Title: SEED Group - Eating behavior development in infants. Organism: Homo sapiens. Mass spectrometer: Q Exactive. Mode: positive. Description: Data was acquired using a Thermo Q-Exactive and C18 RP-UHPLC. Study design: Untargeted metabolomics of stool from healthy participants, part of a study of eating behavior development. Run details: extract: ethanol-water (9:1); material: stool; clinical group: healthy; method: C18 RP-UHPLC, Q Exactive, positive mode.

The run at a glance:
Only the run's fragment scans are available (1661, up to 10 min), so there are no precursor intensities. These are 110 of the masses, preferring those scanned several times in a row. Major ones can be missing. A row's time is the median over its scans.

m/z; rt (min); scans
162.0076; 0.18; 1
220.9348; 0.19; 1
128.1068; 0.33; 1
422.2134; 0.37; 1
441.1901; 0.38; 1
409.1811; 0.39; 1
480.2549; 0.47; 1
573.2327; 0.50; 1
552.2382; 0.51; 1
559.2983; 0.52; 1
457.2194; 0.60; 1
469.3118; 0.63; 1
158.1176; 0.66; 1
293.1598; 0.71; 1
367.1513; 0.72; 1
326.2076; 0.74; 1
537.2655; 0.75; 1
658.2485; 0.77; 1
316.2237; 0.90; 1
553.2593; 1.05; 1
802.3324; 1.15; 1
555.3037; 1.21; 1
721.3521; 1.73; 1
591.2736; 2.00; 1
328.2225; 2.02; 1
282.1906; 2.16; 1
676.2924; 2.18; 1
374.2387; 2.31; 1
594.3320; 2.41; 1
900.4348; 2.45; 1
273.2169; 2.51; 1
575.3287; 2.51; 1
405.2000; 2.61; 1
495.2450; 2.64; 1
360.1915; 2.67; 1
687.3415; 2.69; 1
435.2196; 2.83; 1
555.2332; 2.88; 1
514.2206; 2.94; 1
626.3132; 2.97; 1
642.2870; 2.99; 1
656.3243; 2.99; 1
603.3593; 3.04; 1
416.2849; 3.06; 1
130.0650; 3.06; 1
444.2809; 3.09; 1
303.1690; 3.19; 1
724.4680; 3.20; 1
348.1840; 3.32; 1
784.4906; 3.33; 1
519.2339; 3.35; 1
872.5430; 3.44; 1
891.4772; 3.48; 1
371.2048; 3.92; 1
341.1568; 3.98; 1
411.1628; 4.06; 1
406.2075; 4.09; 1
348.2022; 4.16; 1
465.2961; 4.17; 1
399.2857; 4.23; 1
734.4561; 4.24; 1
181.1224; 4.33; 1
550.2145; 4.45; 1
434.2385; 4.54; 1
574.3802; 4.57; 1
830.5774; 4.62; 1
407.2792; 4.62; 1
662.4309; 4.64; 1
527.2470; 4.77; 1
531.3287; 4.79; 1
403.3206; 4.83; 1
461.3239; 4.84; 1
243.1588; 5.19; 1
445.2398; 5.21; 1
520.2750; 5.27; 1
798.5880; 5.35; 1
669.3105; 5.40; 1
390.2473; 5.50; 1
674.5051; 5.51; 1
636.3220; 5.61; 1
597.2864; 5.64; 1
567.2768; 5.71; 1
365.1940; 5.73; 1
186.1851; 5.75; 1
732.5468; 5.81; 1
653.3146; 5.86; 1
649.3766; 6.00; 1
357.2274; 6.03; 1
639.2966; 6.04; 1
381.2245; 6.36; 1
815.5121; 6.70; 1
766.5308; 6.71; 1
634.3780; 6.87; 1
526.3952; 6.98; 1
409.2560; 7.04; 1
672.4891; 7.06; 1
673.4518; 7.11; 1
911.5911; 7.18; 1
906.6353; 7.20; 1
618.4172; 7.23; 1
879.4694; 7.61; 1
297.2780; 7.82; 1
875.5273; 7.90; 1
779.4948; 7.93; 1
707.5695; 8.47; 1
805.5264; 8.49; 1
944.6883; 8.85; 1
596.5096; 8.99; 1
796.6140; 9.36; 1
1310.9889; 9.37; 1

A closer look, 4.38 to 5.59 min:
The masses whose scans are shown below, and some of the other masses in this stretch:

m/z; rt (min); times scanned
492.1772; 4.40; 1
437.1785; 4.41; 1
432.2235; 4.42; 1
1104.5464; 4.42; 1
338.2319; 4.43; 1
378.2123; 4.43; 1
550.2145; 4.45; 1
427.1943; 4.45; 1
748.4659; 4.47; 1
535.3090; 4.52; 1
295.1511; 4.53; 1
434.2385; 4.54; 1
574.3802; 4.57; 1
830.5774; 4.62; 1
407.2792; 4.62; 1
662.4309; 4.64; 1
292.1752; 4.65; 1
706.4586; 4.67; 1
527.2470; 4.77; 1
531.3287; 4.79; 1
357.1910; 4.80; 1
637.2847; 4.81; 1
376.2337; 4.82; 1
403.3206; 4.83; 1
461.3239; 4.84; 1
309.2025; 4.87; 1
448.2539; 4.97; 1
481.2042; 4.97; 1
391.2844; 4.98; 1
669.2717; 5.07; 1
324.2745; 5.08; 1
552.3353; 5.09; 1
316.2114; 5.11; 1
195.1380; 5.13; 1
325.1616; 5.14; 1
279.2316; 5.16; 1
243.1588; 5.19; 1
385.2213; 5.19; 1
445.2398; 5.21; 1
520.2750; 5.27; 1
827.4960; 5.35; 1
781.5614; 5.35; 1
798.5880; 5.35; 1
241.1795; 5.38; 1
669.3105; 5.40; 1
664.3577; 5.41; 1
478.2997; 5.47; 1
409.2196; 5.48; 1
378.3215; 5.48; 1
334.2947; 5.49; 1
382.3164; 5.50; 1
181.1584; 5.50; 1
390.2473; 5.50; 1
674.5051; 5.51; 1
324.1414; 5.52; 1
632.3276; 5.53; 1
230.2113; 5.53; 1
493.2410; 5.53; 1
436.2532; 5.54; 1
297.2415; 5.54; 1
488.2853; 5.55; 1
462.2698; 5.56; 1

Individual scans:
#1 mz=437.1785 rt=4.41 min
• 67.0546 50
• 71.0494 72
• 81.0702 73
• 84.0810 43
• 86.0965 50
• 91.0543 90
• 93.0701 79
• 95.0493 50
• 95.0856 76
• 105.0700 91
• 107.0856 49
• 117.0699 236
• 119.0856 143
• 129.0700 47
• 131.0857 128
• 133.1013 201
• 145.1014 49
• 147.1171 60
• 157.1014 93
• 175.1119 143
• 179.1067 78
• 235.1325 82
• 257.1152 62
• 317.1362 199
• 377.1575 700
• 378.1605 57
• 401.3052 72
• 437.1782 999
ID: C20H30NaO9+; most likely C20H30O9 as [M+Na]+. No structure assigned. Confidence 0.96.
Peak formulas, by exact mass:
437.1782 C20H30NaO9+ precursor
377.1575 C18H26NaO7+ (C2H4O2 lost)
317.1362 C16H22NaO5+
257.1152 C14H18NaO3+
235.1325 C14H19O3+
179.1067 C11H15O2+
175.1119 C12H15O+
157.1014 C12H13+
147.1171 C11H15+
145.1014 C11H13+
131.0857 C10H11+
129.0700 C10H9+
119.0856 C9H11+
117.0699 C9H9+
107.0856 C8H11+
105.0700 C8H9+
95.0856 C7H11+
95.0493 C6H7O+
93.0701 C7H9+
91.0543 C7H7+
81.0702 C6H9+
71.0494 C4H7O+
67.0546 C5H7+

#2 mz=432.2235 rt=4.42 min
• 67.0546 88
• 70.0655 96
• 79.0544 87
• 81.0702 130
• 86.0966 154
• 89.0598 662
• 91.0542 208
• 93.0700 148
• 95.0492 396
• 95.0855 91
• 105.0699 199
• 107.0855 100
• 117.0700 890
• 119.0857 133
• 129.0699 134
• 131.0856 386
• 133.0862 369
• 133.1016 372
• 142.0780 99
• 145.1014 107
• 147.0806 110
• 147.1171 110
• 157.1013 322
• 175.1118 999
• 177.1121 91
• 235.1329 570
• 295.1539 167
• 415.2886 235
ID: Comes out with scan 1, and the two masses fit one molecule, C20H30O9, as [M+Na]+ there and [M+NH4]+ here. So this ion is probably C20H34NO9+.
Peak formulas, by exact mass:
295.1539 C16H23O5+
235.1329 C14H19O3+
177.1121 C8H17O4+
175.1118 C12H15O+
157.1013 C12H13+
147.1171 C11H15+
147.0806 C10H11O+
145.1014 C11H13+
131.0856 C10H11+
129.0699 C10H9+
119.0857 C9H11+
117.0700 C9H9+
107.0855 C8H11+
105.0699 C8H9+
95.0855 C7H11+
95.0492 C6H7O+
93.0700 C7H9+
91.0542 C7H7+
89.0598 C4H9O2+
81.0702 C6H9+
79.0544 C6H7+
67.0546 C5H7+

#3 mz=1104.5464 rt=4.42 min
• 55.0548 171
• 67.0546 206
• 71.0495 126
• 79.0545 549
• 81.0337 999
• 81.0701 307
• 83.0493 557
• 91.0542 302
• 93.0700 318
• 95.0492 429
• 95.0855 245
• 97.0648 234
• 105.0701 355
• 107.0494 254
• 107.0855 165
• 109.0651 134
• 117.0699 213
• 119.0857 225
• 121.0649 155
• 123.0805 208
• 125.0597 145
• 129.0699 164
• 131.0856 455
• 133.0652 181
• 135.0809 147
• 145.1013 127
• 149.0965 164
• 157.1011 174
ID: [M+Na]+ of C58H83NO18, probably Phenelfamycin C, CC=CC=CC1OC(O)(C(COC2CC(OC)C(OC3CC(OC)C(O)C(C)O3)C(C)O2)C(=O)NCC=CC=C(C)C(OC)C(C)C2CC(O)C(C=CC=CC=CC(=O)O)O2)C(OC(=O)Cc2ccccc2)C(O)C1(C)C. Confidence 0.71.
Possible structures for C58H83NO18 [M+Na]+ (probability):
Phenelfamycin C, CC=CC=CC1OC(O)(C(COC2CC(OC)C(OC3CC(OC)C(O)C(C)O3)C(C)O2)C(=O)NCC=CC=C(C)C(OC)C(C)C2CC(O)C(C=CC=CC=CC(=O)O)O2)C(OC(=O)Cc2ccccc2)C(O)C1(C)C, p=0.71
not listed, p=0.29
Peak formulas, by exact mass:
157.1011 C12H13+
149.0965 C10H13O+
145.1013 C11H13+
135.0809 C9H11O+
133.0652 C9H9O+
131.0856 C10H11+
129.0699 C10H9+
125.0597 C7H9O2+
123.0805 C8H11O+
121.0649 C8H9O+
119.0857 C9H11+
117.0699 C9H9+
109.0651 C7H9O+
107.0855 C8H11+
107.0494 C7H7O+
105.0701 C8H9+
97.0648 C6H9O+
95.0855 C7H11+
95.0492 C6H7O+
93.0700 C7H9+
91.0542 C7H7+ benzyl/tropylium
83.0493 C5H7O+
81.0701 C6H9+
81.0337 C5H5O+
79.0545 C6H7+
71.0495 C4H7O+
67.0546 C5H7+
55.0548 C4H7+

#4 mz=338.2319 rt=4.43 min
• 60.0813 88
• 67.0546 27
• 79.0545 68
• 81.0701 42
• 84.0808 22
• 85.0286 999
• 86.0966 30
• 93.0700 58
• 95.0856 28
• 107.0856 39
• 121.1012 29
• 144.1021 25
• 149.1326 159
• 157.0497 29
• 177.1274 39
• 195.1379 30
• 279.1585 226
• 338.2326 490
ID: Fragments are those of a acylcarnitine. Mass fits CAR 12:3, C19H31NO4, as [M+H]+. The chain is known only by its carbons and double bonds.
Peak formulas, by exact mass:
338.2326 C19H32NO4+ precursor
279.1585 C16H23O4+ (C3H9N lost)
149.1326 C11H17+
93.0700 C7H9+
85.0286 C4H5O2+
81.0701 C6H9+
79.0545 C6H7+
60.0813 C3H10N+

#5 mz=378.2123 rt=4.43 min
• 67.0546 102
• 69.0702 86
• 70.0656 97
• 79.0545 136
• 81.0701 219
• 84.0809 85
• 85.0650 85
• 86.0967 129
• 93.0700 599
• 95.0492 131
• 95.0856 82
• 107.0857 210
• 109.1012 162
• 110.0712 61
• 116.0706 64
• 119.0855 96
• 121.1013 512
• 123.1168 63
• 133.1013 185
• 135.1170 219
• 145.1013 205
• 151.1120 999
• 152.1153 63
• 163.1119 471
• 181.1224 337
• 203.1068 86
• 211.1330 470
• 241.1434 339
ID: C17H32NO8+; most likely C17H28O8 as [M+NH4]+. No structure assigned. Confidence 0.99.
Peak formulas, by exact mass:
241.1434 C13H21O4+
211.1330 C12H19O3+
203.1068 C13H15O2+
181.1224 C11H17O2+
163.1119 C11H15O+
151.1120 C10H15O+
145.1013 C11H13+
135.1170 C10H15+
123.1168 C9H15+
121.1013 C9H13+
119.0855 C9H11+
109.1012 C8H13+
107.0857 C8H11+
95.0856 C7H11+
95.0492 C6H7O+
93.0700 C7H9+
85.0650 C5H9O+
81.0701 C6H9+
79.0545 C6H7+
69.0702 C5H9+
67.0546 C5H7+

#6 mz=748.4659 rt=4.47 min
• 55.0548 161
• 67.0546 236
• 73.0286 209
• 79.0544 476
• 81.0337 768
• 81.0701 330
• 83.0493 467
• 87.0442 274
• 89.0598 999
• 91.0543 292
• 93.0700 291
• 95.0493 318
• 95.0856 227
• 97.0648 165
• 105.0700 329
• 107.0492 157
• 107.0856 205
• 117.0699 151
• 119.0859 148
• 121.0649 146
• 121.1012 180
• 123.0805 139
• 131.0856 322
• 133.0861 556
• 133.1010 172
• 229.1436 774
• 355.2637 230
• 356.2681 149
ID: C34H70NO16+; most likely C34H66O16 as [M+NH4]+. No structure assigned. A better scan would help confirm this. Confidence 0.85.
Possible structures for C34H66O16 [M+NH4]+ (probability):
O=C(O)CCCCCCCCC(=O)OCCOCCOCCOCCOCCOCCOCCOCCOCCOCCOCCOCCO (in silico), p=0.07
O=C(CCCCCCCCC(=O)OCCOCCOCCOCCOCCOCCO)OCCOCCOCCOCCOCCOCCO (in silico), p=0.03
not listed, p=0.90
Peak formulas, by exact mass:
355.2637 C24H35O2+
229.1436 C12H21O4+
131.0856 C10H11+
123.0805 C8H11O+
121.1012 C9H13+
121.0649 C8H9O+
119.0859 C9H11+
117.0699 C9H9+
107.0856 C8H11+
107.0492 C7H7O+
105.0700 C8H9+
97.0648 C6H9O+
95.0856 C7H11+
95.0493 C6H7O+
93.0700 C7H9+
91.0543 C7H7+
89.0598 C4H9O2+
87.0442 C4H7O2+
83.0493 C5H7O+
81.0701 C6H9+
81.0337 C5H5O+
79.0544 C6H7+
73.0286 C3H5O2+
67.0546 C5H7+
55.0548 C4H7+

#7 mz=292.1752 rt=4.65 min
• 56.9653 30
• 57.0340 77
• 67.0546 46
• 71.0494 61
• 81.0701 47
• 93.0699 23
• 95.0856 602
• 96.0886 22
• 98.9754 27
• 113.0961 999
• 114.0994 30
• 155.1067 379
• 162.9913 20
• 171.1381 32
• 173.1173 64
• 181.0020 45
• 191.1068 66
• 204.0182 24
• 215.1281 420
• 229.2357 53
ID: Ranked ion formulas (unconfirmed): C13H26NO6+ 0.62. Assuming C13H26NO6+: fragment formulas: 215.1281 C11H19O4+, 191.1068 C12H15O2+, 173.1173 C9H17O3+, 155.1067 C9H15O2+, 113.0961 C7H13O+, 95.0856 C7H11+, 81.0701 C6H9+, 71.0494 C4H7O+, 67.0546 C5H7+, 57.0340 C3H5O+.

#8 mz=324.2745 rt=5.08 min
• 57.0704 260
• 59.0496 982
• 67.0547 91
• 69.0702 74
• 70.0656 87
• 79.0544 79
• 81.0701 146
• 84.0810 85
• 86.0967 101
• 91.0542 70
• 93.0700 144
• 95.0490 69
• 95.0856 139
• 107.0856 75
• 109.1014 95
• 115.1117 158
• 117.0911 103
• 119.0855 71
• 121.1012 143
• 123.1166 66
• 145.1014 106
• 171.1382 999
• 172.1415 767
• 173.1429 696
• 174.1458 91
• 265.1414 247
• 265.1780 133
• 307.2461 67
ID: C16H38NO5+; most likely C16H34O5 as [M+NH4]+. No structure assigned. Confidence 0.87. Likely class: Organooxygen compounds. A better scan would help confirm this.
Peak formulas, by exact mass:
171.1382 C10H19O2+
145.1014 C11H13+
123.1166 C9H15+
121.1012 C9H13+
119.0855 C9H11+
117.0911 C6H13O2+
115.1117 C7H15O+
109.1014 C8H13+
107.0856 C8H11+
95.0856 C7H11+
95.0490 C6H7O+
93.0700 C7H9+
91.0542 C7H7+
81.0701 C6H9+
79.0544 C6H7+
69.0702 C5H9+
67.0547 C5H7+
59.0496 C3H7O+
57.0704 C4H9+

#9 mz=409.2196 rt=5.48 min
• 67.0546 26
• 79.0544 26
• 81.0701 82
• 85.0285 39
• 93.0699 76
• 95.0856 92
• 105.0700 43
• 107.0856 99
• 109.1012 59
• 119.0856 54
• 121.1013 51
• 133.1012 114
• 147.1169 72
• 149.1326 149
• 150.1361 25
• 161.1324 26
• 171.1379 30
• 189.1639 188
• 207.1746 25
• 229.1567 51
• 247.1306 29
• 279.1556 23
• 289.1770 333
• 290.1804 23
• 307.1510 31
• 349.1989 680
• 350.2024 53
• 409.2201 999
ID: C20H34NaO7+; most likely C20H34O7 as [M+Na]+. No structure assigned. Confidence 0.99.
Peak formulas, by exact mass:
409.2201 C20H34NaO7+ precursor
349.1989 C18H30NaO5+ (C2H4O2 lost)
307.1510 C15H24NaO5+
289.1770 C16H26NaO3+
247.1306 C13H20NaO3+
229.1567 C14H22NaO+
189.1639 C14H21+
171.1379 C10H19O2+
149.1326 C11H17+
147.1169 C11H15+
121.1013 C9H13+
119.0856 C9H11+
109.1012 C8H13+
107.0856 C8H11+
105.0700 C8H9+
95.0856 C7H11+
93.0699 C7H9+
85.0285 C4H5O2+
81.0701 C6H9+

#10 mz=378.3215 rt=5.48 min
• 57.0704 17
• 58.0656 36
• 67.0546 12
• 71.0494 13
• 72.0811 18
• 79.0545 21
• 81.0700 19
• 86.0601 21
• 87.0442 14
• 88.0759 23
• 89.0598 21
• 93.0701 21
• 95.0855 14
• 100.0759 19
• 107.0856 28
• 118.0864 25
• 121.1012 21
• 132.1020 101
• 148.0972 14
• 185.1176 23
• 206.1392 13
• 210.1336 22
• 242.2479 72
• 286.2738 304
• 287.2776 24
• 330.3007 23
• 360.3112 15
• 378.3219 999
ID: The ion is C20H44NO5+. Confidence 0.97.
Peak formulas, by exact mass:
378.3219 C20H44NO5+ precursor
360.3112 C20H42NO4+ (H2O lost)
330.3007 C19H40NO3+ (CH4O2 lost)
286.2738 C17H36NO2+ (C3H8O3 lost)
242.2479 C15H32NO+
210.1336 C8H20NO5+
206.1392 C9H20NO4+
185.1176 C10H17O3+
148.0972 C6H14NO3+
132.1020 C6H14NO2+
121.1012 C9H13+
118.0864 C5H12NO2+
107.0856 C8H11+
100.0759 C5H10NO+
95.0855 C7H11+
93.0701 C7H9+
88.0759 C4H10NO+
87.0442 C4H7O2+
86.0601 C4H8NO+
81.0700 C6H9+
79.0545 C6H7+
72.0811 C4H10N+
71.0494 C4H7O+
67.0546 C5H7+
58.0656 C3H8N+
57.0704 C4H9+

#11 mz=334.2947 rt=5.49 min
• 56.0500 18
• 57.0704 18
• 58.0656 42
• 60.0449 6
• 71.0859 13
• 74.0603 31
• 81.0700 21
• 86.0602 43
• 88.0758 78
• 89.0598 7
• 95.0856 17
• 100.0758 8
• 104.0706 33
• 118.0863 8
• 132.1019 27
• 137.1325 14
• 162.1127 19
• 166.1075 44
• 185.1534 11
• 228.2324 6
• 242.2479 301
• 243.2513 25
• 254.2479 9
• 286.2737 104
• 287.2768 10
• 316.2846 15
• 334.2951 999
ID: The ion is C18H40NO4+. Confidence 0.99. Likely class: Organonitrogen compounds.
Peak formulas, by exact mass:
334.2951 C18H40NO4+ precursor
316.2846 C18H38NO3+ (H2O lost)
286.2737 C17H36NO2+ (CH4O2 lost)
242.2479 C15H32NO+ (C3H8O3 lost)
166.1075 C6H16NO4+
162.1127 C7H16NO3+
137.1325 C10H17+
132.1019 C6H14NO2+
104.0706 C4H10NO2+
95.0856 C7H11+
88.0758 C4H10NO+
86.0602 C4H8NO+
81.0700 C6H9+
74.0603 C3H8NO+
71.0859 C5H11+
58.0656 C3H8N+
57.0704 C4H9+
56.0500 C3H6N+

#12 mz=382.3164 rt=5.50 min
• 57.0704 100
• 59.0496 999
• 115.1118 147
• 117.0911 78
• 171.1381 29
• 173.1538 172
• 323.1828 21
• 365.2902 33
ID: C19H44NO6+; most likely C19H40O6 as [M+NH4]+. No structure assigned. Confidence 0.98. Likely class: Organooxygen compounds.
Possible structures for C19H40O6 [M+NH4]+ (probability):
5,8,11,14-tetramethyl-4,7,10,13,16-pentaoxaicosan-2-ol, CCCCOCC(C)OCC(C)OCC(C)OCC(C)OCC(C)O, p=0.21
CCCCOC(C)COC(C)COC(C)COC(C)COC(C)CO, p=0.10
CC(C)COC(C)COC(C)COC(C)COC(C)COC(C)CO, p=0.06
not listed, p=0.63
Peak formulas, by exact mass:
173.1538 C10H21O2+
117.0911 C6H13O2+
115.1118 C7H15O+
59.0496 C3H7O+
57.0704 C4H9+

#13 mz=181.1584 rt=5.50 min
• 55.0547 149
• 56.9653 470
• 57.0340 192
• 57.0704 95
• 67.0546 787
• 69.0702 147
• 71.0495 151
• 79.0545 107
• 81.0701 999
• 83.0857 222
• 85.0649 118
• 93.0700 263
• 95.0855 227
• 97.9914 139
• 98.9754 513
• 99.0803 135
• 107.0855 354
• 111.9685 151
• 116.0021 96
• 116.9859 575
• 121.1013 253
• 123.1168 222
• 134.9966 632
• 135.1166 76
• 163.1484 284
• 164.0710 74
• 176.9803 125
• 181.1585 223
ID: The ion is C12H21O+. Confidence 1.00.
Peak formulas, by exact mass:
181.1585 C12H21O+ precursor
163.1484 C12H19+ (H2O lost)
135.1166 C10H15+ (C2H6O lost)
123.1168 C9H15+ (C3H6O lost)
121.1013 C9H13+ (C3H8O lost)
107.0855 C8H11+ (C4H10O lost)
99.0803 C6H11O+ (C6H10 lost)
95.0855 C7H11+ (C5H10O lost)
93.0700 C7H9+ (C5H12O lost)
85.0649 C5H9O+ (C7H12 lost)
83.0857 C6H11+ (C6H10O lost)
81.0701 C6H9+
79.0545 C6H7+
71.0495 C4H7O+
69.0702 C5H9+
67.0546 C5H7+
57.0704 C4H9+
57.0340 C3H5O+
55.0547 C4H7+

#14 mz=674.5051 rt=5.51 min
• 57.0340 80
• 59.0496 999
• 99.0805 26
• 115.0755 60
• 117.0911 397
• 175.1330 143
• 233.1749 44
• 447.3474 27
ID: [M+NH4]+ of C33H68O12: PPG (11), CC(O)COC(C)COC(C)COC(C)COC(C)COC(C)COC(C)COC(C)COC(C)COC(C)COC(C)CO. Confidence 0.94. Likely class: Organooxygen compounds.
Possible structures for C33H68O12 [M+NH4]+ (probability):
PPG (11), CC(O)COC(C)COC(C)COC(C)COC(C)COC(C)COC(C)COC(C)COC(C)COC(C)COC(C)CO, p=0.94
not listed, p=0.06
Peak formulas, by exact mass:
233.1749 C12H25O4+
175.1330 C9H19O3+
117.0911 C6H13O2+
115.0755 C6H11O2+
59.0496 C3H7O+
57.0340 C3H5O+

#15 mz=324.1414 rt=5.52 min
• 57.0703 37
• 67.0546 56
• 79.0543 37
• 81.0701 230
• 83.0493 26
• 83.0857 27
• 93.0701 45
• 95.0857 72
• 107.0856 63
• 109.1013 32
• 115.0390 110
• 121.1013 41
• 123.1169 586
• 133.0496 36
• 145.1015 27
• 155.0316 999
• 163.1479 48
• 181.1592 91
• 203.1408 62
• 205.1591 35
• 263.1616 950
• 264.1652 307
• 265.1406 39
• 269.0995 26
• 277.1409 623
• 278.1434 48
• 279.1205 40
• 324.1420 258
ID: C14H23NNaO6+; most likely C14H23NO6 as [M+Na]+. No structure assigned. Confidence 0.90. Likely class: Fatty Acyls.
Peak formulas, by exact mass:
324.1420 C14H23NNaO6+ precursor
203.1408 C12H20NaO+
181.1592 C12H21O+
163.1479 C12H19+
155.0316 C5H8NaO4+
123.1169 C9H15+
121.1013 C9H13+
115.0390 C5H7O3+
107.0856 C8H11+
95.0857 C7H11+
93.0701 C7H9+
81.0701 C6H9+
67.0546 C5H7+

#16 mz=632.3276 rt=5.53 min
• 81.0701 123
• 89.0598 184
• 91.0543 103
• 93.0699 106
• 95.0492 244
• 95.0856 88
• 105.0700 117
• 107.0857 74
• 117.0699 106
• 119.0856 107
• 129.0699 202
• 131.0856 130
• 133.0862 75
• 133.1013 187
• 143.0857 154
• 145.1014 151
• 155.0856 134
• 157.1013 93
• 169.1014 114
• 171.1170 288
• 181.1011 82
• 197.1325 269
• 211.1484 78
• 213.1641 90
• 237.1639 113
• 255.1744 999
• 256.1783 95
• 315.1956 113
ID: C30H50NO13+; most likely C30H46O13 as [M+NH4]+. No structure assigned. Confidence 0.96.
Peak formulas, by exact mass:
315.1956 C20H27O3+
255.1744 C18H23O+
237.1639 C18H21+
213.1641 C16H21+
211.1484 C16H19+
197.1325 C15H17+
181.1011 C14H13+
171.1170 C13H15+
169.1014 C13H13+
157.1013 C12H13+
155.0856 C12H11+
145.1014 C11H13+
143.0857 C11H11+
131.0856 C10H11+
129.0699 C10H9+
119.0856 C9H11+
117.0699 C9H9+
107.0857 C8H11+
105.0700 C8H9+
95.0856 C7H11+
95.0492 C6H7O+
93.0699 C7H9+
91.0543 C7H7+
89.0598 C4H9O2+
81.0701 C6H9+

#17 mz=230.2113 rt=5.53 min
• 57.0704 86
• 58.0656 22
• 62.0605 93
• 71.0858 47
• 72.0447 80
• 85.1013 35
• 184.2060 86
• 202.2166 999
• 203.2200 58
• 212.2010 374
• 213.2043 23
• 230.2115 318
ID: C13H28NO2+; most likely C13H27NO2 as [M+H]+. No structure assigned. Confidence 0.96.
Peak formulas, by exact mass:
230.2115 C13H28NO2+ precursor
212.2010 C13H26NO+ (H2O lost)
202.2166 C12H28NO+ (CO lost)
184.2060 C12H26N+ (CH2O2 lost)
72.0447 C3H6NO+
71.0858 C5H11+
62.0605 C2H8NO+
57.0704 C4H9+

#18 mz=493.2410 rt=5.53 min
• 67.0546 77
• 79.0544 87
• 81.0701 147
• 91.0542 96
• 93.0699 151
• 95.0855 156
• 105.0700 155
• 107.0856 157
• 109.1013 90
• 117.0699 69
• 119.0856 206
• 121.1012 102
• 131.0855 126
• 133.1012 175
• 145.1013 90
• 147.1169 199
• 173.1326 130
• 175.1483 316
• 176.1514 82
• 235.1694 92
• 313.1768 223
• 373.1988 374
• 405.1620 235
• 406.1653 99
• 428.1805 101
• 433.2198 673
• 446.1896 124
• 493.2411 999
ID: C24H38NaO9+; most likely C24H38O9 as [M+Na]+. No structure assigned. Confidence 0.91.
Peak formulas, by exact mass:
493.2411 C24H38NaO9+ precursor
433.2198 C22H34NaO7+ (C2H4O2 lost)
373.1988 C20H30NaO5+
313.1768 C18H26NaO3+
235.1694 C15H23O2+
175.1483 C13H19+
173.1326 C13H17+
147.1169 C11H15+
145.1013 C11H13+
131.0855 C10H11+
121.1012 C9H13+
119.0856 C9H11+
117.0699 C9H9+
109.1013 C8H13+
107.0856 C8H11+
105.0700 C8H9+
95.0855 C7H11+
93.0699 C7H9+
91.0542 C7H7+
81.0701 C6H9+
79.0544 C6H7+
67.0546 C5H7+

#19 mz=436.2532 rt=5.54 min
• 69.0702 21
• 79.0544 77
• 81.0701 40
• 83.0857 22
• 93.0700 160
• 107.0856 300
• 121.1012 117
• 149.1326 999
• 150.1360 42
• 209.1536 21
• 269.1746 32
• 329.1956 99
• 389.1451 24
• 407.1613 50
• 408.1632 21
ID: C20H38NO9+; most likely C20H34O9 as [M+NH4]+. No structure assigned. Confidence 0.92.
Peak formulas, by exact mass:
329.1956 C17H29O6+
149.1326 C11H17+
121.1012 C9H13+
107.0856 C8H11+
93.0700 C7H9+
79.0544 C6H7+

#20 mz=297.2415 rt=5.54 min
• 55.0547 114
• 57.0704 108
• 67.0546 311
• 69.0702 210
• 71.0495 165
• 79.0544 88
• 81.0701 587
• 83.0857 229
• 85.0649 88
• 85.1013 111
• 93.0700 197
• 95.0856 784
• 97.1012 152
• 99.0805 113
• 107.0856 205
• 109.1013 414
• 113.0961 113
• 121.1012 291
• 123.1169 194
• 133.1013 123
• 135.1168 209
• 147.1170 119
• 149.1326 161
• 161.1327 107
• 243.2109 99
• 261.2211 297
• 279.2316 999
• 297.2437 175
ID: The ion is C18H33O3+. Confidence 1.00.
Peak formulas, by exact mass:
297.2437 C18H33O3+ precursor
279.2316 C18H31O2+ (H2O lost)
261.2211 C18H29O+ (2 H2O lost)
243.2109 C18H27+ (3 H2O lost)
161.1327 C12H17+
149.1326 C11H17+
147.1170 C11H15+
135.1168 C10H15+
123.1169 C9H15+
121.1012 C9H13+
113.0961 C7H13O+
109.1013 C8H13+
107.0856 C8H11+
99.0805 C6H11O+
97.1012 C7H13+
95.0856 C7H11+
93.0700 C7H9+
85.1013 C6H13+
85.0649 C5H9O+
83.0857 C6H11+
81.0701 C6H9+
79.0544 C6H7+
71.0495 C4H7O+
69.0702 C5H9+
67.0546 C5H7+
57.0704 C4H9+
55.0547 C4H7+

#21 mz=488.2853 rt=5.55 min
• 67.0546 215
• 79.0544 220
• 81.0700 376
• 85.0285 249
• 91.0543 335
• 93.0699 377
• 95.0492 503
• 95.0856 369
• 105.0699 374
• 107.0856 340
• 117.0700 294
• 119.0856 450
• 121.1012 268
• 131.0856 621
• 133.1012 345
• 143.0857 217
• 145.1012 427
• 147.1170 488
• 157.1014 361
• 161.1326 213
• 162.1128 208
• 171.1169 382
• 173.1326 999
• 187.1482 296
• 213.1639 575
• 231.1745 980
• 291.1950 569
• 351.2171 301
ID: Comes out with scan 18, and the two masses fit one molecule, C24H38O9, as [M+Na]+ there and [M+NH4]+ here. The ion is then C24H42NO9+.
Peak formulas, by exact mass:
351.2171 C20H31O5+
291.1950 C18H27O3+
231.1745 C16H23O+
213.1639 C16H21+
187.1482 C14H19+
173.1326 C13H17+
171.1169 C13H15+
162.1128 C7H16NO3+
161.1326 C12H17+
157.1014 C12H13+
147.1170 C11H15+
145.1012 C11H13+
143.0857 C11H11+
131.0856 C10H11+
121.1012 C9H13+
119.0856 C9H11+
117.0700 C9H9+
107.0856 C8H11+
105.0699 C8H9+
95.0856 C7H11+
95.0492 C6H7O+
93.0699 C7H9+
91.0543 C7H7+
85.0285 C4H5O2+
81.0700 C6H9+
79.0544 C6H7+
67.0546 C5H7+

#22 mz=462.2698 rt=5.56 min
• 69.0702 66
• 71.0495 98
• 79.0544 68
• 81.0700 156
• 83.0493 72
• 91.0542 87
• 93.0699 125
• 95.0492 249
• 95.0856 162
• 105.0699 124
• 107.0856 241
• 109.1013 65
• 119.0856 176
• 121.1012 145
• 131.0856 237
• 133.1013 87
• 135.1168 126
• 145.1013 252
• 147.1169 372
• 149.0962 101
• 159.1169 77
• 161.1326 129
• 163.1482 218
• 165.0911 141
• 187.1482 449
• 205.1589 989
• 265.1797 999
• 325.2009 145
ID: C22H40NO9+; most likely C22H36O9 as [M+NH4]+. No structure assigned. Confidence 0.99. Likely class: Carboxylic acids and derivatives.
Peak formulas, by exact mass:
325.2009 C18H29O5+
265.1797 C16H25O3+
205.1589 C14H21O+
187.1482 C14H19+
165.0911 C10H13O2+
163.1482 C12H19+
161.1326 C12H17+
159.1169 C12H15+
149.0962 C10H13O+
147.1169 C11H15+
145.1013 C11H13+
135.1168 C10H15+
131.0856 C10H11+
121.1012 C9H13+
119.0856 C9H11+
109.1013 C8H13+
107.0856 C8H11+
105.0699 C8H9+
95.0856 C7H11+
95.0492 C6H7O+
93.0699 C7H9+
91.0542 C7H7+
83.0493 C5H7O+
81.0700 C6H9+
79.0544 C6H7+
71.0495 C4H7O+
69.0702 C5H9+

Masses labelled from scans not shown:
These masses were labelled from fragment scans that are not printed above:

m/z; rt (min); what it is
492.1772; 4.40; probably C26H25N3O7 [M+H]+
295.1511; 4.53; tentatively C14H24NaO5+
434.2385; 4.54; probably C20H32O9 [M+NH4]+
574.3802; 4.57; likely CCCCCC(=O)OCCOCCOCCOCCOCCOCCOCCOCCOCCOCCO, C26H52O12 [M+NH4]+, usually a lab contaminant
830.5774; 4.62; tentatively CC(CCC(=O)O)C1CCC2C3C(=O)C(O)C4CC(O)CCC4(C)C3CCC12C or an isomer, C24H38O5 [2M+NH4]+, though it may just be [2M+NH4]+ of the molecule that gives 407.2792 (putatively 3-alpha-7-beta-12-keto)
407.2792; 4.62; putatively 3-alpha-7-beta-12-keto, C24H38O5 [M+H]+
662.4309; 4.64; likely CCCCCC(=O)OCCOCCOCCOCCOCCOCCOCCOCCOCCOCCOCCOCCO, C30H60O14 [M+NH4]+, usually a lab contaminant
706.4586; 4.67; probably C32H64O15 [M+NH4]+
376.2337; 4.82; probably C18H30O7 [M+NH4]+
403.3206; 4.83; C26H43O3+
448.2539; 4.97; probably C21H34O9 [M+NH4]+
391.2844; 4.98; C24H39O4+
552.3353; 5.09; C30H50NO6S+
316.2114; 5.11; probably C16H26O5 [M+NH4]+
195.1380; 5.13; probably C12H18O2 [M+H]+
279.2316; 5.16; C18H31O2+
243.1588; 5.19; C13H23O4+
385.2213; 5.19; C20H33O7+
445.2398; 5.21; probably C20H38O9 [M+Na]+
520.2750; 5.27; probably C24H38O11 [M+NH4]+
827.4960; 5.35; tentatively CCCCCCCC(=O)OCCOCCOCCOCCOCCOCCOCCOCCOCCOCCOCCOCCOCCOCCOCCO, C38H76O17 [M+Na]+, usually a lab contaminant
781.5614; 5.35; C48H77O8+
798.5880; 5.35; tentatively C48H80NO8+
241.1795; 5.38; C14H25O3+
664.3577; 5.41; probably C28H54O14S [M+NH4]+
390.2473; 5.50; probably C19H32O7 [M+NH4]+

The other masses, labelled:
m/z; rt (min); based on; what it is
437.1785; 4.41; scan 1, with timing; probably [M+Na]+ of the molecule that gives 432.2235 (C20H30O9)
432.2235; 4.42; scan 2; probably C20H30O9 [M+NH4]+
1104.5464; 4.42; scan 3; likely Phenelfamycin C, C58H83NO18 [M+Na]+
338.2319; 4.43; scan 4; CAR 12:3, C19H31NO4 [M+H]+
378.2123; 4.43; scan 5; probably C17H28O8 [M+NH4]+
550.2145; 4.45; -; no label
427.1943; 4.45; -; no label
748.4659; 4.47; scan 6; probably C34H66O16 [M+NH4]+
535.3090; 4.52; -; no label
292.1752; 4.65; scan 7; no label
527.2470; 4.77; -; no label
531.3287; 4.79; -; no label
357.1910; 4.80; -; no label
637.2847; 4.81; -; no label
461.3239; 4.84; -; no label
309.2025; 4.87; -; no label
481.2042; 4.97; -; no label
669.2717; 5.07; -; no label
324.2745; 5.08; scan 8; probably C16H34O5 [M+NH4]+
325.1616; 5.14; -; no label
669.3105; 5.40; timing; probably [M+Na]+ of the molecule that gives 664.3577 (C28H54O14S)
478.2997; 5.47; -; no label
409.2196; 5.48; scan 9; probably C20H34O7 [M+Na]+
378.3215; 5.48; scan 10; C20H44NO5+
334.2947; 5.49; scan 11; C18H40NO4+
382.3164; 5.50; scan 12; probably C19H40O6 [M+NH4]+
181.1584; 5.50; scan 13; C12H21O+
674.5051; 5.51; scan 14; PPG (11), C33H68O12 [M+NH4]+, usually a lab contaminant
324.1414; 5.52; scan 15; probably C14H23NO6 [M+Na]+
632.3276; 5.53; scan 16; probably C30H46O13 [M+NH4]+
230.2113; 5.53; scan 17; probably C13H27NO2 [M+H]+
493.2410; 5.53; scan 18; probably C24H38O9 [M+Na]+
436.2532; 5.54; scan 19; probably C20H34O9 [M+NH4]+
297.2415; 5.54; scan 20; C18H33O3+
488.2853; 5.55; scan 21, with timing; probably [M+NH4]+ of the molecule that gives 493.2410 (C24H38O9)
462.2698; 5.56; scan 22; probably C22H36O9 [M+NH4]+

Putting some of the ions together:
- At 4.42 min, 2 masses probably come from one molecule, C20H30O9: 432.2235 [M+NH4]+ and 437.1785 [M+Na]+.
- At 5.41 min, 2 masses probably come from one molecule, C28H54O14S: 664.3577 [M+NH4]+ and 669.3105 [M+Na]+.
- At 5.53 min, 2 masses probably come from one molecule, C24H38O9: 493.2410 [M+Na]+ and 488.2853 [M+NH4]+.